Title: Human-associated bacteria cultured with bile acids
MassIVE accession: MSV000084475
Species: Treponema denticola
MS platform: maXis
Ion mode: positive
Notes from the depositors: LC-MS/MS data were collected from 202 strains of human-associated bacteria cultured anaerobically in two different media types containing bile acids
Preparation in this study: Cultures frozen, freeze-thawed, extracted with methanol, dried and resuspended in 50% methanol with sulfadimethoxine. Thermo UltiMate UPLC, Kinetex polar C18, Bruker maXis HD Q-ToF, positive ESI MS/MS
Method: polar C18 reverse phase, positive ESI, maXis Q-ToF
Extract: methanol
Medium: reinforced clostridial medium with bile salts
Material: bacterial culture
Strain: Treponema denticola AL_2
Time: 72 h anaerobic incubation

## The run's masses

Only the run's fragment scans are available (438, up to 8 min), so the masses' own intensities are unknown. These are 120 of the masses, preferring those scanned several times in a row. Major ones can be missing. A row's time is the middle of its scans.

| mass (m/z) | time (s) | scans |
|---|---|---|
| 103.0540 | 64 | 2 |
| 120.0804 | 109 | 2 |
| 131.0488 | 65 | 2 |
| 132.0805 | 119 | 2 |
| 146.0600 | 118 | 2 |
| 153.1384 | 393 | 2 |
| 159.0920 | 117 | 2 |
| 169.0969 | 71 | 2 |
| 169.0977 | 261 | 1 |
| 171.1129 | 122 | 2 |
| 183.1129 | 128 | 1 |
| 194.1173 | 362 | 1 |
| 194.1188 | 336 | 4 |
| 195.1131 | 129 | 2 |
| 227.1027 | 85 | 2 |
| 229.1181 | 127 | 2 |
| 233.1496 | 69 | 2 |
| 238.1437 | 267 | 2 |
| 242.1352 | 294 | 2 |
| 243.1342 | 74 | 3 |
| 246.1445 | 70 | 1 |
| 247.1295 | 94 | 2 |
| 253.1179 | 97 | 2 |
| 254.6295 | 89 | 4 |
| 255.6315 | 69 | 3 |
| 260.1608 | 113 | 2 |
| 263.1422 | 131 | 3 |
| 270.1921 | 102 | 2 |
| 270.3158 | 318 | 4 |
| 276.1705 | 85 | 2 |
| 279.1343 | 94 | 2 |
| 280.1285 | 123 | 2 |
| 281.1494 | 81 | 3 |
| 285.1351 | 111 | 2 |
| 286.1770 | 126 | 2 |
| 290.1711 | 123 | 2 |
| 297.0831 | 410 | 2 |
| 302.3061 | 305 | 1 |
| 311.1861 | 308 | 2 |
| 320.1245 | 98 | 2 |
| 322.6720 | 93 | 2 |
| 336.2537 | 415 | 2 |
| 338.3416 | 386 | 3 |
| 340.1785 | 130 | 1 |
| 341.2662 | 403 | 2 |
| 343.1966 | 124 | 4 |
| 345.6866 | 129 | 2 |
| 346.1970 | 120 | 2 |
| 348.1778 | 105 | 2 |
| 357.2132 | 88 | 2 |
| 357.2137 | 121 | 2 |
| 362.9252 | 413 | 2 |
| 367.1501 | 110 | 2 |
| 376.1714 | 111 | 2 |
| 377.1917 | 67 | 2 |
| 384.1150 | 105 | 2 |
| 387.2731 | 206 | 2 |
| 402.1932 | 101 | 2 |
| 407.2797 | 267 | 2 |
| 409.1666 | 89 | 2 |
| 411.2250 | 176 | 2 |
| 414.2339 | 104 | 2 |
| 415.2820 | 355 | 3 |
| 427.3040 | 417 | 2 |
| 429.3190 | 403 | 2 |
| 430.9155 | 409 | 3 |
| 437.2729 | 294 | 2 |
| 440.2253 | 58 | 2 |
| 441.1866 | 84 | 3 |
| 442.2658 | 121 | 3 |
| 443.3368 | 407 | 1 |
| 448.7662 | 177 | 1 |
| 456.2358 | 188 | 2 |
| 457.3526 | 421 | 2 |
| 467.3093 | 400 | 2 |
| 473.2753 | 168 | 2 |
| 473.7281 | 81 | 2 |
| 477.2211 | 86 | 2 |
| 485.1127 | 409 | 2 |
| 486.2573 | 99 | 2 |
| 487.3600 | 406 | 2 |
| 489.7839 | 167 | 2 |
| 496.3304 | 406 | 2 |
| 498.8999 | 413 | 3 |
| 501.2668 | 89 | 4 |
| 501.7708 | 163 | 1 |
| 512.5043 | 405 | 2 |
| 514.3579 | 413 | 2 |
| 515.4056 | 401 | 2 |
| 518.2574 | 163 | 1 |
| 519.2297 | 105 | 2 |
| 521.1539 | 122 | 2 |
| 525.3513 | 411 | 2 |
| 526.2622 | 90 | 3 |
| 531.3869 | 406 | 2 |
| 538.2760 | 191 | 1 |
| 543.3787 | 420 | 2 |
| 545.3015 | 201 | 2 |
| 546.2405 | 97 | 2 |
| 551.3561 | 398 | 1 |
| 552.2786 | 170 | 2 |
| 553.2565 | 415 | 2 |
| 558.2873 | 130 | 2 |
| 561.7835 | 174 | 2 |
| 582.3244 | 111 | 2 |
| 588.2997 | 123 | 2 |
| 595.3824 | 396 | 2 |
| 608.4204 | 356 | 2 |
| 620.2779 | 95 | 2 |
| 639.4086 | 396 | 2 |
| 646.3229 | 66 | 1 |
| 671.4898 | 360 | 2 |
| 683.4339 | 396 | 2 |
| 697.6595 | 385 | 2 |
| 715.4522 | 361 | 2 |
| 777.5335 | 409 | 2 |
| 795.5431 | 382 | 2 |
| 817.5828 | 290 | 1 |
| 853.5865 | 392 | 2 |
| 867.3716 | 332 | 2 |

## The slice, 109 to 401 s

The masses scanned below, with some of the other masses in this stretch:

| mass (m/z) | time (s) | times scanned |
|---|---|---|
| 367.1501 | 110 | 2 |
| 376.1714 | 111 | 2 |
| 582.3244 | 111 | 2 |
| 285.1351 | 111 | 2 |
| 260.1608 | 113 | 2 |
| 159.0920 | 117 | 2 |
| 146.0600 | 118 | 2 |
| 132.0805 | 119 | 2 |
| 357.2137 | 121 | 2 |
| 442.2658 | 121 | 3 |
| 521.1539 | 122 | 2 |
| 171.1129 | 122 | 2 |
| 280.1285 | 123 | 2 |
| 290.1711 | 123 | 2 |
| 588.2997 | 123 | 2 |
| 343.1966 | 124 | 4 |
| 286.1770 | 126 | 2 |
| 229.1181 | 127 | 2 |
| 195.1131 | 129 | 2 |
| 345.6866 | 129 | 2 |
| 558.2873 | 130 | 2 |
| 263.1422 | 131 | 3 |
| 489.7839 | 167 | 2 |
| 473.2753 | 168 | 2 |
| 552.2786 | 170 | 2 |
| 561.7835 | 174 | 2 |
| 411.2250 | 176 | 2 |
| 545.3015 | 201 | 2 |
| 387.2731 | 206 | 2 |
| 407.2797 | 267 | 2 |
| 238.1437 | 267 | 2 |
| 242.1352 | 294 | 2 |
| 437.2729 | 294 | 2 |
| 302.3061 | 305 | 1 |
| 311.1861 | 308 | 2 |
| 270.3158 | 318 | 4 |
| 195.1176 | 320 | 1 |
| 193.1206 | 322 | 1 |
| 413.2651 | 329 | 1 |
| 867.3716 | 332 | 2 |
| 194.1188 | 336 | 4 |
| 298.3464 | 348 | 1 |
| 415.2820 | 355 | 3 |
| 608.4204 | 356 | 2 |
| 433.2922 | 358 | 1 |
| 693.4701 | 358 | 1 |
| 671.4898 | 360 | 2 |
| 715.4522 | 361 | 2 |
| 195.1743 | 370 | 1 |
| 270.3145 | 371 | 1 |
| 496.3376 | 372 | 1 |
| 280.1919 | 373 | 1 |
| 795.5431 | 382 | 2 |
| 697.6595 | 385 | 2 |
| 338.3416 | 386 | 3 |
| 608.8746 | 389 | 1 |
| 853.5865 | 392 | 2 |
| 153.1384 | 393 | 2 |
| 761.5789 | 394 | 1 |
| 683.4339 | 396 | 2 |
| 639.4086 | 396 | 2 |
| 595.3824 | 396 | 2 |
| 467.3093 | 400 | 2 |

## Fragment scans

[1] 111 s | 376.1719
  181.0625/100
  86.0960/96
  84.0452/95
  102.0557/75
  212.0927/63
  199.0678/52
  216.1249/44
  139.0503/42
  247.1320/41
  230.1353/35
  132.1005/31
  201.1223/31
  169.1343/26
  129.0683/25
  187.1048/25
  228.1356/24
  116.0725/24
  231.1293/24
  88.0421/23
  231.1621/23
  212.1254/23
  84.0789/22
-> C15H26N3O8+; most likely C15H25N3O8 as [M+H]+. No structure assigned. Estimated probability 0.94.
Peaks: 84.0452: C4H6NO+; 86.0960: C5H12N+; 102.0557: C4H8NO2+; 139.0503: C6H7N2O2+; 181.0625: C11H7N3+•; 201.1223: C9H17N2O3+; 216.1249: C13H16N2O+•; 247.1320: C13H17N3O2+•

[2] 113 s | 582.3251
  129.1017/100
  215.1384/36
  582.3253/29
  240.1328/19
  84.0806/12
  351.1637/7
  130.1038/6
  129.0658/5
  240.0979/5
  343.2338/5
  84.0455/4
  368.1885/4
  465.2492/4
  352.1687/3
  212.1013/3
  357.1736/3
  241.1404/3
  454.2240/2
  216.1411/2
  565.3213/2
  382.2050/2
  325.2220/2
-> C26H44N7O8+; most likely C26H43N7O8 as [M+H]+. No structure assigned. Estimated probability 0.97. Likely class: Polypeptides.
Peaks: 84.0806: C5H10N+; 129.0658: C5H9N2O2+; 129.1017: C6H13N2O+; 215.1384: C10H19N2O3+; 240.1328: C9H16N6O2+•; 343.2338: C16H31N4O4+; 368.1885: C11H26N7O7+; 582.3253: C26H44N7O8+ precursor

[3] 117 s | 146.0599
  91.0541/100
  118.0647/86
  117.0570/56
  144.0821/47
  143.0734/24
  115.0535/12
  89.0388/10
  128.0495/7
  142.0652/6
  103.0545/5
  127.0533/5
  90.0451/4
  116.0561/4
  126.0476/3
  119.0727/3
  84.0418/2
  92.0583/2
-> Composition C9H8NO+; not identified further. May be an in-source fragment. Estimated probability 1.00.
Peaks: 89.0388: C7H5+ loss of C2H3NO; 91.0541: C7H7+ loss of C2HNO; 103.0545: C8H7+ loss of HNCO; 117.0570: C8H7N+•; 118.0647: C8H8N+ loss of CO; 128.0495: C9H6N+ loss of H2O

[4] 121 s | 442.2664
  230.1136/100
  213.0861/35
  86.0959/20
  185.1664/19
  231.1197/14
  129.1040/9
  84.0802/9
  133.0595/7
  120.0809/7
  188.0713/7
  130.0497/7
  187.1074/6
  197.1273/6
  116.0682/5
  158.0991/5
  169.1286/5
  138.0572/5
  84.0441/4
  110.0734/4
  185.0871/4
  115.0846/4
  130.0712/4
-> C20H36N5O6+; most likely C20H35N5O6 as [M+H]+. No structure assigned. Estimated probability 0.93.
Peaks: 84.0441: C4H6NO+; 84.0802: C5H10N+; 86.0959: C5H12N+; 120.0809: C8H10N+; 130.0497: C5H8NO3+; 187.1074: C8H15N2O3+; 197.1273: C10H17N2O2+; 213.0861: C9H13N2O4+; 230.1136: C9H16N3O4+
Structure candidates for C20H35N5O6 [M+H]+, most likely first: CC(C)CC(N)C(=O)NC(C(=O)N1CCCC1C(=O)NC(CC(N)=O)C(=O)O)C(C)C (in silico) 0.09; CCC(C)C(N)C(=O)NC(C(=O)N1CCCC1C(=O)NC(CC(N)=O)C(=O)O)C(C)C (in silico) 0.06; none of these 0.85

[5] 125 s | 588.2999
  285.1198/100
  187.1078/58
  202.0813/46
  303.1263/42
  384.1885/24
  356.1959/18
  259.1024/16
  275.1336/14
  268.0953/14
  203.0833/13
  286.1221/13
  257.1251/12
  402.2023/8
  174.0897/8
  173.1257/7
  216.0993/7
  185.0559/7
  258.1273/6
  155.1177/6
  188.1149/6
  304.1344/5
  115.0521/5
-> C24H42N7O10+; most likely C24H41N7O10 as [M+H]+. No structure assigned. Estimated probability 0.94. Likely class: Carboxylic acids and derivatives.
Peaks: 155.1177: C8H15N2O+; 187.1078: C8H15N2O3+; 202.0813: C7H12N3O4+; 216.0993: C9H10N7+; 257.1251: C12H19NO5+•; 258.1273: C19H16N+; 275.1336: C10H19N4O5+; 304.1344: C8H22N3O9+; 402.2023: C21H28N3O5+

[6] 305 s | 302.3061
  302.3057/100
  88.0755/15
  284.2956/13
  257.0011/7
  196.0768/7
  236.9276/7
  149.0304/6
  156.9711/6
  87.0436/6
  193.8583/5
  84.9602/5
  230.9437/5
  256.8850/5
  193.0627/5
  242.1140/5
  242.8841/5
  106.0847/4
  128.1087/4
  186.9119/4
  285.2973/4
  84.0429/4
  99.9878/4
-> Tentative composition C18H40NO2+.

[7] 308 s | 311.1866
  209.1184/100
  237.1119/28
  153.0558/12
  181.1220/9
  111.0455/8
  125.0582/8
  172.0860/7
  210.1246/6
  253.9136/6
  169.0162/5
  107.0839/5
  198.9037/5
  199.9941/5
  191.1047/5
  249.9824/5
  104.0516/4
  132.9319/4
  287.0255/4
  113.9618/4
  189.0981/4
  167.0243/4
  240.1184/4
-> Tentative composition C17H27O5+. A better scan would help confirm this.

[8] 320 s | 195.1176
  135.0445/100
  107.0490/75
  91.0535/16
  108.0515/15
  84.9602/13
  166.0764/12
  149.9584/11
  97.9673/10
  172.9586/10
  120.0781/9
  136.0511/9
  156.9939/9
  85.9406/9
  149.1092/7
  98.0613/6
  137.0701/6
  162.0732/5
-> Small ions: 91.0535 C7H7+.

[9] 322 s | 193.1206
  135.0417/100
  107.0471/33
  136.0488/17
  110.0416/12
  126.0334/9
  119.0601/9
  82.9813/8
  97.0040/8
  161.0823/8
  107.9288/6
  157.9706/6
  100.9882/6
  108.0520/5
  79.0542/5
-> Small ions: 119.0601 C7H7N2+, 79.0542 C6H7+.

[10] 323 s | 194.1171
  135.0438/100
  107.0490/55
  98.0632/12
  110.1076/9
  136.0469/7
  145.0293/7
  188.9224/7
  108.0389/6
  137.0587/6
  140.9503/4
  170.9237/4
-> Composition C11H16NO2+; not identified further. A better scan would help confirm this. Estimated probability 0.97.
Peaks: 107.0490: C7H7O+ loss of C4H9NO; 135.0438: C8H7O2+ loss of C3H9N; 137.0587: C8H9O2+ loss of C3H7N

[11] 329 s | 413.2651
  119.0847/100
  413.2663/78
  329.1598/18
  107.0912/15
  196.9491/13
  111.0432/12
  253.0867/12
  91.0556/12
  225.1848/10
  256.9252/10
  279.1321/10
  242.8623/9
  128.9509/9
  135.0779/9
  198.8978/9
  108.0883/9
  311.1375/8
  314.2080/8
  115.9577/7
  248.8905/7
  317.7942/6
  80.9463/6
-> [M+Na]+ of C24H38O4; a weak lead is 7alpha-hydroxy-3-oxo-5beta-cholan-24-oate, CC(CCC(=O)O)C1CCC2C3C(O)CC4CC(=O)CCC4(C)C3CCC12C or something close to it. A better scan would help confirm this. Estimated probability 0.52.
Peaks: 111.0432: C6H7O2+; 119.0847: C9H11+; 135.0779: C7H12NaO+; 225.1848: C14H25O2+; 413.2663: C24H38NaO4+ precursor
Structure candidates for C24H38O4 [M+Na]+, most likely first: 7alpha-hydroxy-3-oxo-5beta-cholan-24-oate, CC(CCC(=O)O)C1CCC2C3C(O)CC4CC(=O)CCC4(C)C3CCC12C 0.19; CC(CCC(=O)O)C1CCC2C3CC(=O)C4CC(O)CCC4(C)C3CCC12C 0.12; Apocholic acid, CC(CCC(=O)O)C1CCC2=C3CCC4CC(O)CCC4(C)C3CC(O)C21C 0.10; 3beta-Hydroxy-11-oxo-5beta-cholan-24-oic Acid, CC(CCC(=O)O)C1CCC2C3CCC4CC(O)CCC4(C)C3C(=O)CC12C 0.05; none of these 0.54

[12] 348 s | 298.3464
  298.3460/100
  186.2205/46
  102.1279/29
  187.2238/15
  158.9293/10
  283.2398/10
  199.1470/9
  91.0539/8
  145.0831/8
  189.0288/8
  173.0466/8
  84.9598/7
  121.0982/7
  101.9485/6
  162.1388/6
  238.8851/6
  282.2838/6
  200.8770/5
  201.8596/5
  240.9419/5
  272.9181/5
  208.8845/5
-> Tentative composition C20H44N+.

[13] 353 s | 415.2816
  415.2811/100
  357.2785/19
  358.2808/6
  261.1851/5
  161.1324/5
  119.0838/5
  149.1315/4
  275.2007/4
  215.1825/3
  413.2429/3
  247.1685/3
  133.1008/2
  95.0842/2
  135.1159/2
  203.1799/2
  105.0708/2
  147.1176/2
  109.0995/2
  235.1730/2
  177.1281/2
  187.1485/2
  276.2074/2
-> [M+Na]+ of C24H40O4; probably ChenoDeoxyCholic acid, CC(CCC(=O)O)C1CCC2C3C(O)CC4CC(O)CCC4(C)C3CCC12C or a near isomer. Estimated probability 0.88. Likely class: Steroids and steroid derivatives.
Peaks: 133.1008: C10H13+; 135.1159: C10H15+; 149.1315: C11H17+; 161.1324: C12H17+; 187.1485: C14H19+; 203.1799: C15H23+; 247.1685: C16H23O2+; 261.1851: C17H25O2+; 275.2007: C18H27O2+; 276.2074: C18H28O2+•; 357.2785: C24H37O2+; 415.2811: C24H40NaO4+ precursor

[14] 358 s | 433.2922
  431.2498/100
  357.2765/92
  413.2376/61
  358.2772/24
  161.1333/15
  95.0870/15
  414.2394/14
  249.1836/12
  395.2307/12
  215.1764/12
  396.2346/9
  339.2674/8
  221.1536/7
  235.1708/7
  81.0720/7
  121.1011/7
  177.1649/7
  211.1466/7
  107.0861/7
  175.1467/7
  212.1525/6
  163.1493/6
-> Tentative composition C24H42NaO5+. Another ion of the same compound would help confirm this. Some main peaks are unassigned, so the spectrum may be mixed.

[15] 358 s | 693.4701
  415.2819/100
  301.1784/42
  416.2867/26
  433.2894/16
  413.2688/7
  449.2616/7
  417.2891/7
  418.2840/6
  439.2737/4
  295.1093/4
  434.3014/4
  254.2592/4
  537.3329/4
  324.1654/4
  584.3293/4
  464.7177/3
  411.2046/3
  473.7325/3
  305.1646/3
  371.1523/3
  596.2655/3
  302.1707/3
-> Tentative composition C41H66NaO7+. Another ion of the same compound would help confirm this. Estimated probability 0.77.
Peaks: 301.1784: C19H25O3+; 413.2688: C26H37O4+

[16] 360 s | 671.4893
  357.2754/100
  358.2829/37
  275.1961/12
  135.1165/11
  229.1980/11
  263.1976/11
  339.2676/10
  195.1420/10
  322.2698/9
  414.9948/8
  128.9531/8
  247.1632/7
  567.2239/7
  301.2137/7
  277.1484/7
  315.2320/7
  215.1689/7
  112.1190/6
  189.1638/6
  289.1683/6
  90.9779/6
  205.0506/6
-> Tentative composition C41H67O7+. A better scan would help confirm this.

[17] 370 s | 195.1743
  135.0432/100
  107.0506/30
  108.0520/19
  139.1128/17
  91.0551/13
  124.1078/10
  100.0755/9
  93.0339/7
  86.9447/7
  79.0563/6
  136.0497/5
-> Composition C13H23O+; not identified further. A better scan would help confirm this. Some main peaks are unassigned, so the spectrum may be mixed.

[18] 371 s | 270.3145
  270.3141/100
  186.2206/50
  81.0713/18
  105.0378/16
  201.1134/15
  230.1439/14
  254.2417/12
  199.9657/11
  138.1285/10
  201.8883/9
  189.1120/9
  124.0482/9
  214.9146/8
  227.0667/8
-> Tentative composition C18H40N+. A better scan would help confirm this.

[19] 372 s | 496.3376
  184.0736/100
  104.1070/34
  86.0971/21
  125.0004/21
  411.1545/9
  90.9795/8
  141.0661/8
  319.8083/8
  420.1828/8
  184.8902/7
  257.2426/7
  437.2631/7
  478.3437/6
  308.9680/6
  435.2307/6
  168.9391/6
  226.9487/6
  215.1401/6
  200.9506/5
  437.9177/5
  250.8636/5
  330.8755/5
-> Composition C24H51NO7P+; not identified further. A better scan would help confirm this. Estimated probability 0.94.
Peaks: 86.0971: C5H12N+; 104.1070: C5H14NO+; 125.0004: C2H6O4P+; 184.0736: C5H15NO4P+

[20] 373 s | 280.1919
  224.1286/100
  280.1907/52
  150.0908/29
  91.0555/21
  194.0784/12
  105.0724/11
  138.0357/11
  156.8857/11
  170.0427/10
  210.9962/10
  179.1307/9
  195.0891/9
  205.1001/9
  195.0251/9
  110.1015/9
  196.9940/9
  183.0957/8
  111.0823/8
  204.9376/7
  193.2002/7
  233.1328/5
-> Tentative composition C16H26NO3+. Estimated probability 0.75.
Peaks: 150.0908: C9H12NO+; 224.1286: C12H18NO3+ loss of C4H8; 280.1907: C16H26NO3+ precursor

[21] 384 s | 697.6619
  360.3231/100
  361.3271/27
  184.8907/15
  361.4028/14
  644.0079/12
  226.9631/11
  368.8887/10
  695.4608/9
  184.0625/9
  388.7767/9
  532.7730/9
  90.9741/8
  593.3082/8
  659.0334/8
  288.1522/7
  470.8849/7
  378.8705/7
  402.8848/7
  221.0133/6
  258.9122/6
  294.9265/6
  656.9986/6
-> Tentative composition C44H86N2NaO2+. A better scan would help confirm this. Estimated probability 0.55.
Peaks: 360.3231: C22H43NNaO+

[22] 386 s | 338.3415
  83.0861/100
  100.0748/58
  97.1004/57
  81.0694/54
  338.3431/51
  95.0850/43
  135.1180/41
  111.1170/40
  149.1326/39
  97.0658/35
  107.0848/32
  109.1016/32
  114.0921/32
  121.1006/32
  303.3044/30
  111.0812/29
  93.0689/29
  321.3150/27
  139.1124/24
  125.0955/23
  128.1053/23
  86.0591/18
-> C22H44NO+; most likely C22H43NO as [M+H]+. No structure assigned. Estimated probability 0.96. Likely class: Fatty Acyls.
Peaks: 81.0694: C6H9+; 83.0861: C6H11+; 86.0591: C4H8NO+; 93.0689: C7H9+; 95.0850: C7H11+; 97.1004: C7H13+; 100.0748: C5H10NO+; 107.0848: C8H11+; 109.1016: C8H13+; 111.0812: C7H11O+; 111.1170: C8H15+; 114.0921: C6H12NO+; 121.1006: C9H13+; 125.0955: C8H13O+; 139.1124: C9H15O+; 149.1326: C11H17+; 303.3044: C22H39+ loss of H2O + NH3; 321.3150: C22H41O+ loss of NH3; 338.3431: C22H44NO+ precursor

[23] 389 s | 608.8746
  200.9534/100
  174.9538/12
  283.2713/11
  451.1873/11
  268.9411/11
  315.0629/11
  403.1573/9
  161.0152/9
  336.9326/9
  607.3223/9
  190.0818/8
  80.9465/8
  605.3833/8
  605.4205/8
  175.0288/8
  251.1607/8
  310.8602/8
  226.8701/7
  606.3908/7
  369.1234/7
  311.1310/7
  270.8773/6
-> Likely inorganic or metal-containing ion. A better scan would help confirm this. Estimated probability 0.59.

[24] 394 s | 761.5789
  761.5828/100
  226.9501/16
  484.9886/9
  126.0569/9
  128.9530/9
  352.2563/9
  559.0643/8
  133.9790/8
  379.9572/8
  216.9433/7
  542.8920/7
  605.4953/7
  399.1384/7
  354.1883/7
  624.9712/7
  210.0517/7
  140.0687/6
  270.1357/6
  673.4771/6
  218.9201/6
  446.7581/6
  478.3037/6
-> Tentative composition C41H82N2O8P+. A better scan would help confirm this.

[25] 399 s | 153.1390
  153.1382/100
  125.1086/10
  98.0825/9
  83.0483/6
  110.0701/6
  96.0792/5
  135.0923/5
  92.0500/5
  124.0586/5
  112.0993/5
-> Composition C9H17N2+; not identified further.

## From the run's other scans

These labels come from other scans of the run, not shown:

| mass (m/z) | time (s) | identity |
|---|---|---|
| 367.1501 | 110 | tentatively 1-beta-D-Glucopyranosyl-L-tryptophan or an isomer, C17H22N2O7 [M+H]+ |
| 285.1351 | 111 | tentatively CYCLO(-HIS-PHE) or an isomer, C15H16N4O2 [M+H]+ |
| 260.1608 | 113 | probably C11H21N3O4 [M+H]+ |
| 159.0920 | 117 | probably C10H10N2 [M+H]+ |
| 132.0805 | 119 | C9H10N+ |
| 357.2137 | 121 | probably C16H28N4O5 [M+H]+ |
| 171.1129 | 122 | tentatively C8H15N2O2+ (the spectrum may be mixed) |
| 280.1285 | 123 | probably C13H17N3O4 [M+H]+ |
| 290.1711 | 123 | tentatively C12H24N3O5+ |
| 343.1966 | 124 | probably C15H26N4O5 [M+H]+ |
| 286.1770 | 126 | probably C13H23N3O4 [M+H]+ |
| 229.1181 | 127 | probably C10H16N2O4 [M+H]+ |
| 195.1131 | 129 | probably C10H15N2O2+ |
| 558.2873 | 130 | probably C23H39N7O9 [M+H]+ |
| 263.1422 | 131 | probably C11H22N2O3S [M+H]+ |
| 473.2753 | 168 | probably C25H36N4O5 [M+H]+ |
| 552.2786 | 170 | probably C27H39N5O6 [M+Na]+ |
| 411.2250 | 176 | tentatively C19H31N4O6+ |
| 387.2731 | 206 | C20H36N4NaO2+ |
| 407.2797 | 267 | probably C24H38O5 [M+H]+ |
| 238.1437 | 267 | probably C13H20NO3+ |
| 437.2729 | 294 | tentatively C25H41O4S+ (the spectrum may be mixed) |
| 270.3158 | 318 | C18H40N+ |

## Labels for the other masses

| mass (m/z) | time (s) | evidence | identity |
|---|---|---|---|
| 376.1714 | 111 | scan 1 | probably C15H25N3O8 [M+H]+ |
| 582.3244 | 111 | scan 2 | probably C26H43N7O8 [M+H]+ |
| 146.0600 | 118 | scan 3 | C9H8NO+ |
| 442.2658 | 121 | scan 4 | probably C20H35N5O6 [M+H]+ |
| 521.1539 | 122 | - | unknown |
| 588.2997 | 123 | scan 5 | probably C24H41N7O10 [M+H]+ |
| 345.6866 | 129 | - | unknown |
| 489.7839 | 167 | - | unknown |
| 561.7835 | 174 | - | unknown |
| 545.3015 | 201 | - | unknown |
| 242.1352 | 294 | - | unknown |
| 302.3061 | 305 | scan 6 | tentatively C18H40NO2+ |
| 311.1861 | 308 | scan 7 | tentatively C17H27O5+ |
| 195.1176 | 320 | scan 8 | unknown |
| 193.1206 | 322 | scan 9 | unknown |
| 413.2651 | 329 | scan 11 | tentatively 7alpha-hydroxy-3-oxo-5beta-cholan-24-oate or an isomer, C24H38O4 [M+Na]+ |
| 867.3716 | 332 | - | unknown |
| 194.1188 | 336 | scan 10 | probably C11H16NO2+ |
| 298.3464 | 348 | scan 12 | tentatively C20H44N+ |
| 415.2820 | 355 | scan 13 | likely ChenoDeoxyCholic acid or an isomer, C24H40O4 [M+Na]+ |
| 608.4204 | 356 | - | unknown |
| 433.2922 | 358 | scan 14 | tentatively C24H42NaO5+ (the spectrum may be mixed) |
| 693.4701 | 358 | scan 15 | tentatively C41H66NaO7+ |
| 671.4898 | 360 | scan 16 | tentatively C41H67O7+ |
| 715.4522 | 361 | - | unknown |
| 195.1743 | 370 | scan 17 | probably C13H23O+ (the spectrum may be mixed) |
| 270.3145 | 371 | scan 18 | tentatively C18H40N+ |
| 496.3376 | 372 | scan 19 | probably C24H51NO7P+ |
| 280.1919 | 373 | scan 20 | tentatively C16H26NO3+ |
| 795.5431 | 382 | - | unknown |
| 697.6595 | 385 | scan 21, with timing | probably [2M+Na]+ of the molecule that gives 338.3416 (C22H43NO) |
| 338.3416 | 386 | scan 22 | probably C22H43NO [M+H]+ |
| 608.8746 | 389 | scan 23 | probably an inorganic or metal-containing ion |
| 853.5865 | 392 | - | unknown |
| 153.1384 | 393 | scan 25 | probably C9H17N2+ |
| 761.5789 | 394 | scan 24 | tentatively C41H82N2O8P+ |
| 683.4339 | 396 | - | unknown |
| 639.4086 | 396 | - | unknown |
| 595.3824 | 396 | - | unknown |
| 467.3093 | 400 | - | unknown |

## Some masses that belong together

- At 386 s, 2 masses probably come from one molecule, C22H43NO: 338.3416 [M+H]+ and 697.6595 [2M+Na]+.